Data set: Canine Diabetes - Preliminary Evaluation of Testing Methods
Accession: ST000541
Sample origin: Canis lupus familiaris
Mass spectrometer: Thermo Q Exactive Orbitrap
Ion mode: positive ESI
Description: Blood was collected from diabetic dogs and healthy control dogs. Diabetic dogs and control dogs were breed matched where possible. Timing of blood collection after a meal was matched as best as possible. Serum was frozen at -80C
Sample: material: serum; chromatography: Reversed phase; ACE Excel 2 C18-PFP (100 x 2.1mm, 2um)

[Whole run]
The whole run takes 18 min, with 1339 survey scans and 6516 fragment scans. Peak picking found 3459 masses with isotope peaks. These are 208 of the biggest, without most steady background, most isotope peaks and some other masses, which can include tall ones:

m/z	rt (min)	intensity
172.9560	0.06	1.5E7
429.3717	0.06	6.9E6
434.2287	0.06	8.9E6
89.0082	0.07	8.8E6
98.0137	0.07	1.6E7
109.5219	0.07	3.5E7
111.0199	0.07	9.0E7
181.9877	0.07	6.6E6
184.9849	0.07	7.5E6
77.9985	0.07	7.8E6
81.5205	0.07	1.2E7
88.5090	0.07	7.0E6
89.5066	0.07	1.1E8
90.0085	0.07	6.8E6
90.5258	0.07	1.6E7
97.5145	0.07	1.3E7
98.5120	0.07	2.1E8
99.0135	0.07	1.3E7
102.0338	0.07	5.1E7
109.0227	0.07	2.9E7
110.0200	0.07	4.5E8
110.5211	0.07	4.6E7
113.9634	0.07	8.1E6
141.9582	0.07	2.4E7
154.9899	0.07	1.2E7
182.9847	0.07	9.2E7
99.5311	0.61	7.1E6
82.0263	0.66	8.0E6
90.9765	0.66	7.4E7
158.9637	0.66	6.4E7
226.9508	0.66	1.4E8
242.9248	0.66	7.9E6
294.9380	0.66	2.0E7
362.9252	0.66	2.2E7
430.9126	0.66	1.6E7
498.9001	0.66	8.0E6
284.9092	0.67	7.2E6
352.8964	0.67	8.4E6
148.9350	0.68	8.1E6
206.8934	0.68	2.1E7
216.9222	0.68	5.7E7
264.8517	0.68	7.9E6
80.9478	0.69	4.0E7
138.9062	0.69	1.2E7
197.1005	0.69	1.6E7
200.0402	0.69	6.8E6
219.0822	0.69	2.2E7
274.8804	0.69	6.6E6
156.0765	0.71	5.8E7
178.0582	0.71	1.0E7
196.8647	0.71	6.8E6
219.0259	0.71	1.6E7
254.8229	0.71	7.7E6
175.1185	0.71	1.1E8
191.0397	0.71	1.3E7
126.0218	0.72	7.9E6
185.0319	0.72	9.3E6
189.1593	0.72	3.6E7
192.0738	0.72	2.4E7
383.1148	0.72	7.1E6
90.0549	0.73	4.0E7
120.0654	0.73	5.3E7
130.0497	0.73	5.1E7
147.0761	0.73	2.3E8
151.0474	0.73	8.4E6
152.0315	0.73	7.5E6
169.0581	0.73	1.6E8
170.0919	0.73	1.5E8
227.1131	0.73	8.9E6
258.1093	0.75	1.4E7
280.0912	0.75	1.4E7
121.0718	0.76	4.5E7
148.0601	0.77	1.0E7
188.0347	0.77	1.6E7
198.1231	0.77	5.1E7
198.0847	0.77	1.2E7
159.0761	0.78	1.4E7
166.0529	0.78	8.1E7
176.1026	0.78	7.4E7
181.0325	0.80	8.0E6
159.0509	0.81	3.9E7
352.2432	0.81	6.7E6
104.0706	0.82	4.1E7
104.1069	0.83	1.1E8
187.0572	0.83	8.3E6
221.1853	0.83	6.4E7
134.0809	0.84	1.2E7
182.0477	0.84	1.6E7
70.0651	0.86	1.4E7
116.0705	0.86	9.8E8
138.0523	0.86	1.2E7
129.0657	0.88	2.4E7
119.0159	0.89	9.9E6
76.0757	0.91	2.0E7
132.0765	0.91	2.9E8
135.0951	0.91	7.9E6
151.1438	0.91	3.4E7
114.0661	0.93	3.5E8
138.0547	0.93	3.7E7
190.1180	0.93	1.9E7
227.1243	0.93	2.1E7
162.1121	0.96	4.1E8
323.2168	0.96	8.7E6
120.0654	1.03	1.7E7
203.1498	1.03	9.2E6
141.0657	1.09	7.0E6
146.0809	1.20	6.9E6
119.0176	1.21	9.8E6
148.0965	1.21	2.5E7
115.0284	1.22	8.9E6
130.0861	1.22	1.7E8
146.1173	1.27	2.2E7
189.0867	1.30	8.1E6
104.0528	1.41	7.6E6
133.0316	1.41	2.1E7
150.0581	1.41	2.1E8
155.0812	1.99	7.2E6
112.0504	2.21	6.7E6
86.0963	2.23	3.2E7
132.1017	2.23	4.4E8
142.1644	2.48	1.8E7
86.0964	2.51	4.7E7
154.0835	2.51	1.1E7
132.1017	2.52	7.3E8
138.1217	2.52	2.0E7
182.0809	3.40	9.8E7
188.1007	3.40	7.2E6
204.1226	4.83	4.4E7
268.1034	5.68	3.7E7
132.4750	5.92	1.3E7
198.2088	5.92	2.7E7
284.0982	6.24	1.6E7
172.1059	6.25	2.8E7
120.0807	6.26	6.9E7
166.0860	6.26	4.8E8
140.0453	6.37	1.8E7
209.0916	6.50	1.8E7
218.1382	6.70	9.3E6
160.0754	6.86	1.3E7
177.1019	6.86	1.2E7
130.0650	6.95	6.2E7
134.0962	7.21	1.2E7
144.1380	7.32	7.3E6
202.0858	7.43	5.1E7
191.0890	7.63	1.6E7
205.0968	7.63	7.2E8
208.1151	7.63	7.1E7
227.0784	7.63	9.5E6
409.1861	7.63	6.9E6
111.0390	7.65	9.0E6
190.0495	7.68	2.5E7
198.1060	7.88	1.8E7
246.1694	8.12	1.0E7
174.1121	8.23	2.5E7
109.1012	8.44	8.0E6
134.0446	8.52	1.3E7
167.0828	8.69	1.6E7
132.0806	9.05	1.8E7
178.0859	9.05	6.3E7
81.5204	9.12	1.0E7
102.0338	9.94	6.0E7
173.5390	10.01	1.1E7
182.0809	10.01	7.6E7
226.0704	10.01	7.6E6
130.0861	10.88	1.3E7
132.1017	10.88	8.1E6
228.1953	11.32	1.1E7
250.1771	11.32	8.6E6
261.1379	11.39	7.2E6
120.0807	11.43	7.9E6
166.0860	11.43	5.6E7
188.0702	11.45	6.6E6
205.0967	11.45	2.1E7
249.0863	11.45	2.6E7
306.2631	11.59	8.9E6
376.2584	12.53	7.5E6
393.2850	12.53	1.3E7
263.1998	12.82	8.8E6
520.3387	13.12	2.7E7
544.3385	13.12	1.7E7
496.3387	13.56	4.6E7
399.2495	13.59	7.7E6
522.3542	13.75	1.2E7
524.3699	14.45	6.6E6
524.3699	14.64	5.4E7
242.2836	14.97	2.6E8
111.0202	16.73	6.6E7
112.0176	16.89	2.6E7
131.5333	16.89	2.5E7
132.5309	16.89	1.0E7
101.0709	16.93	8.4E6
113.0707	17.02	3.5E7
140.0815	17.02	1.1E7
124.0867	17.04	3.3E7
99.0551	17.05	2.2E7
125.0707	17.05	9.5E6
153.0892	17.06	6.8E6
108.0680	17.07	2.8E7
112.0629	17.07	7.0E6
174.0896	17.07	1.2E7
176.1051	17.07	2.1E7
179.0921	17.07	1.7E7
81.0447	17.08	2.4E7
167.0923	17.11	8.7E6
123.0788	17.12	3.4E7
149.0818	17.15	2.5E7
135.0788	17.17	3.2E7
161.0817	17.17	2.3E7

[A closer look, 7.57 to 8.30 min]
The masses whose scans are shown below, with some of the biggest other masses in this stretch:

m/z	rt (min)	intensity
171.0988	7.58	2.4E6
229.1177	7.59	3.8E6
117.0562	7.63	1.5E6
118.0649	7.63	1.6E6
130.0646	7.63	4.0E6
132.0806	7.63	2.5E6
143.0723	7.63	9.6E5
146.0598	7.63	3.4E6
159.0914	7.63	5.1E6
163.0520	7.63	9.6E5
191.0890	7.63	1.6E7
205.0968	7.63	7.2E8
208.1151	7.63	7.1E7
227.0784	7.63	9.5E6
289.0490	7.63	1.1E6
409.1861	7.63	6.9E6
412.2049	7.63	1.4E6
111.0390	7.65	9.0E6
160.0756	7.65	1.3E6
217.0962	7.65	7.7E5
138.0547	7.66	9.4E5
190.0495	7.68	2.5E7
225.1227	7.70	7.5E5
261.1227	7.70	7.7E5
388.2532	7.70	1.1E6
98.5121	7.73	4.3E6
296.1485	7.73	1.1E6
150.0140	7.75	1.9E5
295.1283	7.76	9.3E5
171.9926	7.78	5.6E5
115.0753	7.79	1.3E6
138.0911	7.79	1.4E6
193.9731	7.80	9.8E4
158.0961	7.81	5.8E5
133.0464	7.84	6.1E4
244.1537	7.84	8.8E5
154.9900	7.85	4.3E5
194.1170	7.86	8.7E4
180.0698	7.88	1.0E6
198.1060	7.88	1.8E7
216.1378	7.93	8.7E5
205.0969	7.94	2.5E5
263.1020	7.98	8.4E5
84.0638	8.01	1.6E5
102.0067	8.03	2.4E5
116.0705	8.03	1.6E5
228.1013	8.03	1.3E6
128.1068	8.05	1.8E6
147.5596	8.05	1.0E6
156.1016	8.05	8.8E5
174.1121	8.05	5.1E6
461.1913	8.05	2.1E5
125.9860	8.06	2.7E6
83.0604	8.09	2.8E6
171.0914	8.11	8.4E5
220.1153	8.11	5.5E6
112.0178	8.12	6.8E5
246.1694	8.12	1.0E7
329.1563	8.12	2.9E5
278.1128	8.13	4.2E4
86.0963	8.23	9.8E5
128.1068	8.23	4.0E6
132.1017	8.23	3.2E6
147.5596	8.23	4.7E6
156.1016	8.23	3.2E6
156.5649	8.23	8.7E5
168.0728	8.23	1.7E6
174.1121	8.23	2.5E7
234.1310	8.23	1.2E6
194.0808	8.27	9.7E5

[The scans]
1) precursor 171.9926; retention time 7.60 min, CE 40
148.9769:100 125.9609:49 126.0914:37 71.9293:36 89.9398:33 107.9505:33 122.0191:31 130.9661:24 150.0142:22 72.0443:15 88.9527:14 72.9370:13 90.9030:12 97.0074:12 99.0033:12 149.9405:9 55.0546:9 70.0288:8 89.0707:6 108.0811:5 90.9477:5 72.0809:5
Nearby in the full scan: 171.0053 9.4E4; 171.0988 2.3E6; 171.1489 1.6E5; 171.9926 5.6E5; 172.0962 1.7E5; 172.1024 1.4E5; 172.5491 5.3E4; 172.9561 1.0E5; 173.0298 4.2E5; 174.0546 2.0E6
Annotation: Reads as inorganic or metal-containing ion.

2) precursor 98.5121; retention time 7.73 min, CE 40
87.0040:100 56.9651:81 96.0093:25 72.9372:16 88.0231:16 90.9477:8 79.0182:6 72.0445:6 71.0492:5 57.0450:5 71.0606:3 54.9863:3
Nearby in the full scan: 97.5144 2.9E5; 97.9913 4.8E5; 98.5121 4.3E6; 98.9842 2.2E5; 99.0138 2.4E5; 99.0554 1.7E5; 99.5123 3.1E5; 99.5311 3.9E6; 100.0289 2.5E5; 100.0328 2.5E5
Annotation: Not annotated.

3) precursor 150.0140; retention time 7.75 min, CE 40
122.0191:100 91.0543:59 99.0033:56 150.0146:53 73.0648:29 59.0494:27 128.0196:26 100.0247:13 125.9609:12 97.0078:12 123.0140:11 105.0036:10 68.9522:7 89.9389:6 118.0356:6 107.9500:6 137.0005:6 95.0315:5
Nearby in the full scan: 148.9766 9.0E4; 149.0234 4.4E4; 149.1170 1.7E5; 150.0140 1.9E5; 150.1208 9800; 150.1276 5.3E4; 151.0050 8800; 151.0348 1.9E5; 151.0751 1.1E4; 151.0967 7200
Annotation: Mass differences fit CO to 122.0191.

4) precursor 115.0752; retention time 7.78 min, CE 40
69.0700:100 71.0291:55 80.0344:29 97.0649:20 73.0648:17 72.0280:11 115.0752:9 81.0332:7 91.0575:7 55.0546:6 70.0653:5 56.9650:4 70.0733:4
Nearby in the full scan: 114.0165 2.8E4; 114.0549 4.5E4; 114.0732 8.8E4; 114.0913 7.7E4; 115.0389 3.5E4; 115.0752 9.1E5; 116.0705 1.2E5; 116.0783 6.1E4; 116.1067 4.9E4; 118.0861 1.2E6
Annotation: Fragment formulas: 97.0649 C6H9O+, 69.0700 C5H9+. Ion C6H11O2+, likely [M+H]+ of C6H10O2; structure open. Class: Lactones.
Chance of each structure for C6H10O2 [M+H]+: Caprolactone, O=C1CCCCCO1 (0.33); 5-Hexanolide, CC1CCCC(=O)O1 (0.11); Gamma-Caprolactone, CCC1CCC(=O)O1 (0.07); Hexane-2,5-dione, CC(=O)CCC(C)=O (0.03); something else (0.46)

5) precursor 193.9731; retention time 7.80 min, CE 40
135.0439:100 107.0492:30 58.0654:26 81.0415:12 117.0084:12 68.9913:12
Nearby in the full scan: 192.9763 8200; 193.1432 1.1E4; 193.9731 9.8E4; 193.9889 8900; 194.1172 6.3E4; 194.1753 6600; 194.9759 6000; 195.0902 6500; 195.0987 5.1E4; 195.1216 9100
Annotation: No annotation.

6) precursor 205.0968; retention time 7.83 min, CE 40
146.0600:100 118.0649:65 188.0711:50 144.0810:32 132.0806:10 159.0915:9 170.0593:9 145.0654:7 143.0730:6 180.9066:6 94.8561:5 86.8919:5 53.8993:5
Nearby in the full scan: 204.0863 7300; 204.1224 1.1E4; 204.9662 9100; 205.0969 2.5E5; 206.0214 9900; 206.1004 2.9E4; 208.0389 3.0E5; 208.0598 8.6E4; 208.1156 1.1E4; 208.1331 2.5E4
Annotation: Neutral losses: H3N (ammonia) to 188.0711. Putatively Tryptophan (C11H12N2O2, [M+H]+): NC(Cc1c[nH]c2ccccc12)C(=O)O. Belongs to Indoles and derivatives.

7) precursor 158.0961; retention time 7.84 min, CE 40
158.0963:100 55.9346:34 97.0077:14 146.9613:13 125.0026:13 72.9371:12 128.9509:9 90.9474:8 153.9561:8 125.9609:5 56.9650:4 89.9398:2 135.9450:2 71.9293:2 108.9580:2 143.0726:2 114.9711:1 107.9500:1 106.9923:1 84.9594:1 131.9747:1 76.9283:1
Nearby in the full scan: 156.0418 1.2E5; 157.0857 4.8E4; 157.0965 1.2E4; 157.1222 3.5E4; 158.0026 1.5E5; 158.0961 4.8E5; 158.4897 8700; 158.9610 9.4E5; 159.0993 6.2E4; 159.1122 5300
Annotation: Ion formula probably C11H12N+. The call may need more than this one scan.

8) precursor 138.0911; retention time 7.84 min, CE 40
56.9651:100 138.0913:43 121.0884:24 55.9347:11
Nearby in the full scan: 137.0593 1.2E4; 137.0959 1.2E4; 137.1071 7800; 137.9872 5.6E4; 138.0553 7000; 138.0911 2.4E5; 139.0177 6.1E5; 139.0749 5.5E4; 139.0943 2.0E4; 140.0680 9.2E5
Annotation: Ion formula probably C8H12NO+. Some main peaks are unassigned, so the spectrum may be mixed.

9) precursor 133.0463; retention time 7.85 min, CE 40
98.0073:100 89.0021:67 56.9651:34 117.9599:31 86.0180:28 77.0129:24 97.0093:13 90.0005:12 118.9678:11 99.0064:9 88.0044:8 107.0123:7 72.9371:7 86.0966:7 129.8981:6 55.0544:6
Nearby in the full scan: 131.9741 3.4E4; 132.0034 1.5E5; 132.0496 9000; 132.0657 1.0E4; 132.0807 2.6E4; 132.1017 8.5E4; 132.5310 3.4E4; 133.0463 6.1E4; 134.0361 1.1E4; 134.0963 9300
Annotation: No confident match or formula.

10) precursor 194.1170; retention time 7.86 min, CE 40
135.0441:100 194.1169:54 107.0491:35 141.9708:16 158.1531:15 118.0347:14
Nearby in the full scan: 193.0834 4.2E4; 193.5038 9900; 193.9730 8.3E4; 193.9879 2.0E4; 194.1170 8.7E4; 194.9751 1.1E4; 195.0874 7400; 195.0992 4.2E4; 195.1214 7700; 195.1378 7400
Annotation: Peaks explained: 135.0441 C8H7O2+, 107.0491 C7H7O+. Composition C11H16NO2+; not identified further.

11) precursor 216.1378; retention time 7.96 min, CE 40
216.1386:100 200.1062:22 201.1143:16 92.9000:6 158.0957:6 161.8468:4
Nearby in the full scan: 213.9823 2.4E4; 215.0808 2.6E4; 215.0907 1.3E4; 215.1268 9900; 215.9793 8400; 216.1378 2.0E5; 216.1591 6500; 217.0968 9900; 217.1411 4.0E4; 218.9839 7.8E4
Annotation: Peaks explained: 200.1062 C13H14NO+, 158.0957 C11H12N+. Composition C14H18NO+; not identified further.

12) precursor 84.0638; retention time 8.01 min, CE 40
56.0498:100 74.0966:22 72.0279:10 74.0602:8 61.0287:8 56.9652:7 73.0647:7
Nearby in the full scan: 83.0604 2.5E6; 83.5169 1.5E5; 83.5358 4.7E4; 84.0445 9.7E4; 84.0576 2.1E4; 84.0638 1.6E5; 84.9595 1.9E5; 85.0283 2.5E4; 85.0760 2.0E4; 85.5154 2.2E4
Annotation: Ion C4H7N2+, likely [M+H]+ of C4H6N2; structure open. The selected precursor is its M+1 isotope peak. The spectrum may be mixed.

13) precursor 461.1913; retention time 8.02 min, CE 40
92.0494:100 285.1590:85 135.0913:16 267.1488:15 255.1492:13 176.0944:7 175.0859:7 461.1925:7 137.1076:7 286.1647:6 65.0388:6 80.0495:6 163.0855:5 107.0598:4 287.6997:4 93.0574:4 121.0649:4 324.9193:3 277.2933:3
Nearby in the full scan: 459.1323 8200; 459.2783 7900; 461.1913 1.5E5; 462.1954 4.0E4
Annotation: Formula candidates: C23H29N2O8+ 0.80. The first would be C23H28N2O8 as [M+H]+. Assuming C23H29N2O8+: fragment formulas: 285.1590 C17H21N2O2+, 267.1488 C17H19N2O+, 255.1492 C16H19N2O+, 175.0859 C10H11N2O+, 135.0913 C8H11N2+, 92.0494 C6H6N+. Mass differences fit C6H8O6 to 285.1590.

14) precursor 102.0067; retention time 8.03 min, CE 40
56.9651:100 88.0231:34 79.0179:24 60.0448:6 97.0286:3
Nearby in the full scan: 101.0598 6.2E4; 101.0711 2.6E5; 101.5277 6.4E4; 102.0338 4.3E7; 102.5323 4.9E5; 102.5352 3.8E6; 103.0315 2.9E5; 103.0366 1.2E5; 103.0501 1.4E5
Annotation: Unassigned. The spectrum may be mixed.

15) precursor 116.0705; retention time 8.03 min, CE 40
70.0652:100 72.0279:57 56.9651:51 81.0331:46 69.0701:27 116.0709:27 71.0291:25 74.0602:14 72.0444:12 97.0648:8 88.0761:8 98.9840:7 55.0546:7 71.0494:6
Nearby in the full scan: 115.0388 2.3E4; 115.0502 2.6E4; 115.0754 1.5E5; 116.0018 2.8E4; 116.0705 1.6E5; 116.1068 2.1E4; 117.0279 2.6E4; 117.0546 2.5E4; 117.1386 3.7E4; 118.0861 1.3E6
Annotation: Assigned ions: 88.0761 C4H10NO+, 81.0331 C5H5O+, 74.0602 C3H8NO+, 72.0444 C3H6NO+, 70.0652 C4H8N+, 55.0546 C4H7+. Likely Proline, O=C(O)C1CCCN1 or a close isomer (C5H9NO2, [M+H]+). Class: Carboxylic acids and derivatives.
Chance of each structure for C5H9NO2 [M+H]+: Proline, O=C(O)C1CCCN1 (0.42); something else (0.58)

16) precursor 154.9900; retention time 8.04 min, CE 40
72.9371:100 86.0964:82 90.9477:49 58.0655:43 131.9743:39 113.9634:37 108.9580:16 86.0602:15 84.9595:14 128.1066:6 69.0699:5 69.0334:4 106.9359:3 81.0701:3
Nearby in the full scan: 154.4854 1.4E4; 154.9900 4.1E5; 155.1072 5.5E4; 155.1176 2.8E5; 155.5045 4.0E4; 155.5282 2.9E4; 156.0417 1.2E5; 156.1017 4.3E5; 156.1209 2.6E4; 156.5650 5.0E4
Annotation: Reads as iron adduct ion (FeC4H7N2O+). The spectrum may be mixed.

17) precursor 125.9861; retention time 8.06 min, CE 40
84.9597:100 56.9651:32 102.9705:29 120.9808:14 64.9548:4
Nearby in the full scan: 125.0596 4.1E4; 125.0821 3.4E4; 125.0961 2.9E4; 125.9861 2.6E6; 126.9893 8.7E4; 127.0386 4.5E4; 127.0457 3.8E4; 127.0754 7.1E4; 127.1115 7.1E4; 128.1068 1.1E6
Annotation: Reads as calcium adduct ion (CaC3H4NO2+).

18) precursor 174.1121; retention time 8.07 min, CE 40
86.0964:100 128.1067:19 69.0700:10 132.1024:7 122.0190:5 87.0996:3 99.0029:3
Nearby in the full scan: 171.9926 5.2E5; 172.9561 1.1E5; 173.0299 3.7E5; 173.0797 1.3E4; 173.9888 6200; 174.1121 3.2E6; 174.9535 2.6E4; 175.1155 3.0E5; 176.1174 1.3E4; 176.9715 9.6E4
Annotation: Assigned product ions: 132.1024 C6H14NO2+, 128.1067 C7H14NO+, 86.0964 C5H12N+, 69.0700 C5H9+. Ion C8H16NO3+, likely [M+H]+ of C8H15NO3; structure open. Class: Carboxylic acids and derivatives.
Chance of each structure for C8H15NO3 [M+H]+: N-acetyl-l-leucine, CC(=O)NC(CC(C)C)C(=O)O (0.19); N-Acetyl-allo-isoleucine, CCC(C)C(NC(C)=O)C(=O)O (0.12); N-acetyl-d-norleucine, CCCCC(NC(C)=O)C(=O)O (0.10); something else (0.59)

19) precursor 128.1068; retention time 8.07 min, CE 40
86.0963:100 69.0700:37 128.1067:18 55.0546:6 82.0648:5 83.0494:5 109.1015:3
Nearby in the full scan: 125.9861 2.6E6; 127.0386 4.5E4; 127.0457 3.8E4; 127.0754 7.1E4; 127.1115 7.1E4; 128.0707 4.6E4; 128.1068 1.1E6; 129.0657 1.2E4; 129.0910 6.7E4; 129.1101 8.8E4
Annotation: Elutes with scan 18, whose fragments include this mass, so it may be a piece formed before the scan. From this scan alone: Peaks explained: 86.0963 C5H12N+, 69.0700 C5H9+, 55.0546 C4H7+. Composition C7H14NO+; not identified further.

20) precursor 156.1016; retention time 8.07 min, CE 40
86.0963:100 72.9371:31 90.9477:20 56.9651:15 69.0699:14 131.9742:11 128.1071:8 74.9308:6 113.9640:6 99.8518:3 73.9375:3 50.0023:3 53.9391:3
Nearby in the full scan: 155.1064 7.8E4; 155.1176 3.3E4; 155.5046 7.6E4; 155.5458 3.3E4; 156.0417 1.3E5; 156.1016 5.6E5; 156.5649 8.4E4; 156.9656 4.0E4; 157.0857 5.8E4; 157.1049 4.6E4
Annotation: Assigned ions: 128.1071 C7H14NO+, 86.0963 C5H12N+, 69.0699 C5H9+. Composition C8H14NO2+; not identified further. Class: Carboxylic acids and derivatives.
Chance of each structure: 4-[(2S)-butan-2-yl]-2-methyl-4H-1,3-oxazol-5-one, CCC(C)C1N=C(C)OC1=O as [M+H]+ (0.08); 4-butyl-2-methyl-4H-1,3-oxazol-5-one, CCCCC1N=C(C)OC1=O as [M+H]+ (0.07); N-Acetyl-allo-isoleucine, CCC(C)C(NC(C)=O)C(=O)O as [M+H-H2O]+ (0.05); something else (0.80)

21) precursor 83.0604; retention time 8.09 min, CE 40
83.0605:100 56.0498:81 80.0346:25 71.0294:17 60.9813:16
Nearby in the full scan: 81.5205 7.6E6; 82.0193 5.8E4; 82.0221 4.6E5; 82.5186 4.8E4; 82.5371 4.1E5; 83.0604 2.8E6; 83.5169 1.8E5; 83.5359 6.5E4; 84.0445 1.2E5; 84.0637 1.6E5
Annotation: Ion C4H7N2+, likely [M+H]+ of C4H6N2; structure open.
Chance of each structure for C4H6N2 [M+H]+: Fomepizole, Cc1cn[nH]c1 (0.41); 1-Methylimidazole, Cn1ccnc1 (0.07); 4-methylimidazole, Cc1cnc[nH]1 (0.05); something else (0.47)

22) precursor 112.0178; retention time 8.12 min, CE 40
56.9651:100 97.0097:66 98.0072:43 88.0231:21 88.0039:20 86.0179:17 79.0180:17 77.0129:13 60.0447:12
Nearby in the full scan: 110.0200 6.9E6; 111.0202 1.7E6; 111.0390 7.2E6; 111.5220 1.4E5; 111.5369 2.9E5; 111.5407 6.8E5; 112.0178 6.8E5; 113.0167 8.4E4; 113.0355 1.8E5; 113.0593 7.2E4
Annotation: Unknown. The spectrum may be mixed.

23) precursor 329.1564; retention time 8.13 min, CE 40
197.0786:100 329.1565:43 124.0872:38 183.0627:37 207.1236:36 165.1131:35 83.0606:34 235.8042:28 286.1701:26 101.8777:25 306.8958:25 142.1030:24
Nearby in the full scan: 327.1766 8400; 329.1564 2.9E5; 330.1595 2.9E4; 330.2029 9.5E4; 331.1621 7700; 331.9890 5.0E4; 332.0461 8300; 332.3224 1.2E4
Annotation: Unknown.

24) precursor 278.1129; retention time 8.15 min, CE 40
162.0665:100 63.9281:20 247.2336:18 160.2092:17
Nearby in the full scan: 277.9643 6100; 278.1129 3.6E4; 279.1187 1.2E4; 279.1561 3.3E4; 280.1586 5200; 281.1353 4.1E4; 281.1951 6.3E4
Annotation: Ion formula probably C13H16N3O4+.

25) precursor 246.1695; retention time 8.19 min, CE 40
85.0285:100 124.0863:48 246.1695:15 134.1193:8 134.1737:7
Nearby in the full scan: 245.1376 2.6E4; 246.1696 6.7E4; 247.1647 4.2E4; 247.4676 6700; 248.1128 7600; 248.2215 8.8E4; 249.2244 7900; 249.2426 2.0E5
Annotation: Composition C12H24NO4+; not identified further.

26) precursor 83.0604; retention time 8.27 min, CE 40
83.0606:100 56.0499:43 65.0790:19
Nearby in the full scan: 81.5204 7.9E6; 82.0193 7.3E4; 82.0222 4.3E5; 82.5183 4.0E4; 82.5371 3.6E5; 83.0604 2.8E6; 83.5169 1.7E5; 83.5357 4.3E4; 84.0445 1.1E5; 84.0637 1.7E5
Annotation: Ion C4H7N2+, likely [M+H]+ of C4H6N2; structure open. A better scan would help confirm this.
Chance of each structure for C4H6N2 [M+H]+: Fomepizole, Cc1cn[nH]c1 (0.34); 4-methylimidazole, Cc1cnc[nH]1 (0.06); something else (0.60)

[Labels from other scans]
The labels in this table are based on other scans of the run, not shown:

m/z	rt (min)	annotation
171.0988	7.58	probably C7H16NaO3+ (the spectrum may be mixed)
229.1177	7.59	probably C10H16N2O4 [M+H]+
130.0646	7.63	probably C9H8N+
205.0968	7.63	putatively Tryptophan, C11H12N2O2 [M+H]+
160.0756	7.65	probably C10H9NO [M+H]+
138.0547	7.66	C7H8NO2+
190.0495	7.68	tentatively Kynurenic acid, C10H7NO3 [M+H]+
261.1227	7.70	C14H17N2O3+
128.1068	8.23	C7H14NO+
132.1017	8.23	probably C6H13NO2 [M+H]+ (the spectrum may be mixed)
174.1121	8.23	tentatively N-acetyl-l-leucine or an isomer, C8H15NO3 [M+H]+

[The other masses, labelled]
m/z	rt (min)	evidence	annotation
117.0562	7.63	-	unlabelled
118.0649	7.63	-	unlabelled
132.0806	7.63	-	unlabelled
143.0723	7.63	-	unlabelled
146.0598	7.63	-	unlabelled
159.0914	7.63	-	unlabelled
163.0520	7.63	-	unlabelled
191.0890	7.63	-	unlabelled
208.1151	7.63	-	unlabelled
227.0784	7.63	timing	probably [M+Na]+ of the molecule that gives 205.0968 (putatively Tryptophan)
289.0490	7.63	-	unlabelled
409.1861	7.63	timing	probably [2M+H]+ of the molecule that gives 205.0968 (putatively Tryptophan)
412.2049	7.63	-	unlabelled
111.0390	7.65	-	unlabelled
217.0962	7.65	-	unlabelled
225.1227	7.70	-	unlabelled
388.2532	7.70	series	probably an ethoxylated polymer, one of a series with steps of C2H4O
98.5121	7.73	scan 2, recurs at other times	unlabelled (perhaps background, or a peak's tail)
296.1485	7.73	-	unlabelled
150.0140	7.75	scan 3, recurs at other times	unlabelled (perhaps background, or a peak's tail)
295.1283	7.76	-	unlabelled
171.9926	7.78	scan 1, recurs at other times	probably an inorganic or metal-containing ion (perhaps background, or a peak's tail)
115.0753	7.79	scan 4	probably C6H10O2 [M+H]+
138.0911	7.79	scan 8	tentatively C8H12NO+ (the spectrum may be mixed)
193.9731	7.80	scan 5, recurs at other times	unlabelled (perhaps background, or a peak's tail)
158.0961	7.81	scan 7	tentatively C11H12N+
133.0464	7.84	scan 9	unlabelled
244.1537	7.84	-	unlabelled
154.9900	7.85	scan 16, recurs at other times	probably an iron adduct ion (perhaps background, or a peak's tail)
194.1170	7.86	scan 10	C11H16NO2+
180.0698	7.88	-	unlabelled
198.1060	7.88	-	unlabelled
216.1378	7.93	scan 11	C14H18NO+
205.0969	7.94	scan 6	putatively Tryptophan, C11H12N2O2 [M+H]+
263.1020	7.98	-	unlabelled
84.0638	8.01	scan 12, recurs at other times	perhaps an isotope peak of C4H7N2+ (perhaps background, or a peak's tail)
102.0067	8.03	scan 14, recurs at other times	unlabelled (perhaps background, or a peak's tail)
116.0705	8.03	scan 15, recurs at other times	likely Proline or an isomer, C5H9NO2 [M+H]+ (perhaps background, or a peak's tail)
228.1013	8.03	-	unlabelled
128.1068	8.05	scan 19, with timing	C7H14NO+, probably an in-source fragment of the molecule that gives 174.1121 (C8H15NO3)
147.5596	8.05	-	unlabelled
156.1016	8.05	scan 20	C8H14NO2+
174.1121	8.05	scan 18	probably C8H15NO3 [M+H]+
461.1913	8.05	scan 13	unlabelled
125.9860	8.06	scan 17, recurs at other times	probably a calcium adduct ion (perhaps background, or a peak's tail)
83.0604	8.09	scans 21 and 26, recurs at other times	probably C4H6N2 [M+H]+ (perhaps background, or a peak's tail)
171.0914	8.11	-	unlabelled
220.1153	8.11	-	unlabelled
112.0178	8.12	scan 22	unlabelled
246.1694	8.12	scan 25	C12H24NO4+
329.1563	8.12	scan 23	unlabelled
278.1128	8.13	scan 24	tentatively C13H16N3O4+
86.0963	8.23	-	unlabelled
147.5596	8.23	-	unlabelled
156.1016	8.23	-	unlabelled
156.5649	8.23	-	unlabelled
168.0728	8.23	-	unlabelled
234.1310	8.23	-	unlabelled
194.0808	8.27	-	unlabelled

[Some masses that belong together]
- At 7.63 min, 3 masses probably come from one molecule, putatively Tryptophan (C11H12N2O2): 205.0968 [M+H]+, 227.0784 [M+Na]+ and 409.1861 [2M+H]+.
- At 8.05 min, 2 masses probably come from one molecule, C8H15NO3: 174.1121 [M+H]+ and 128.1068 fragment.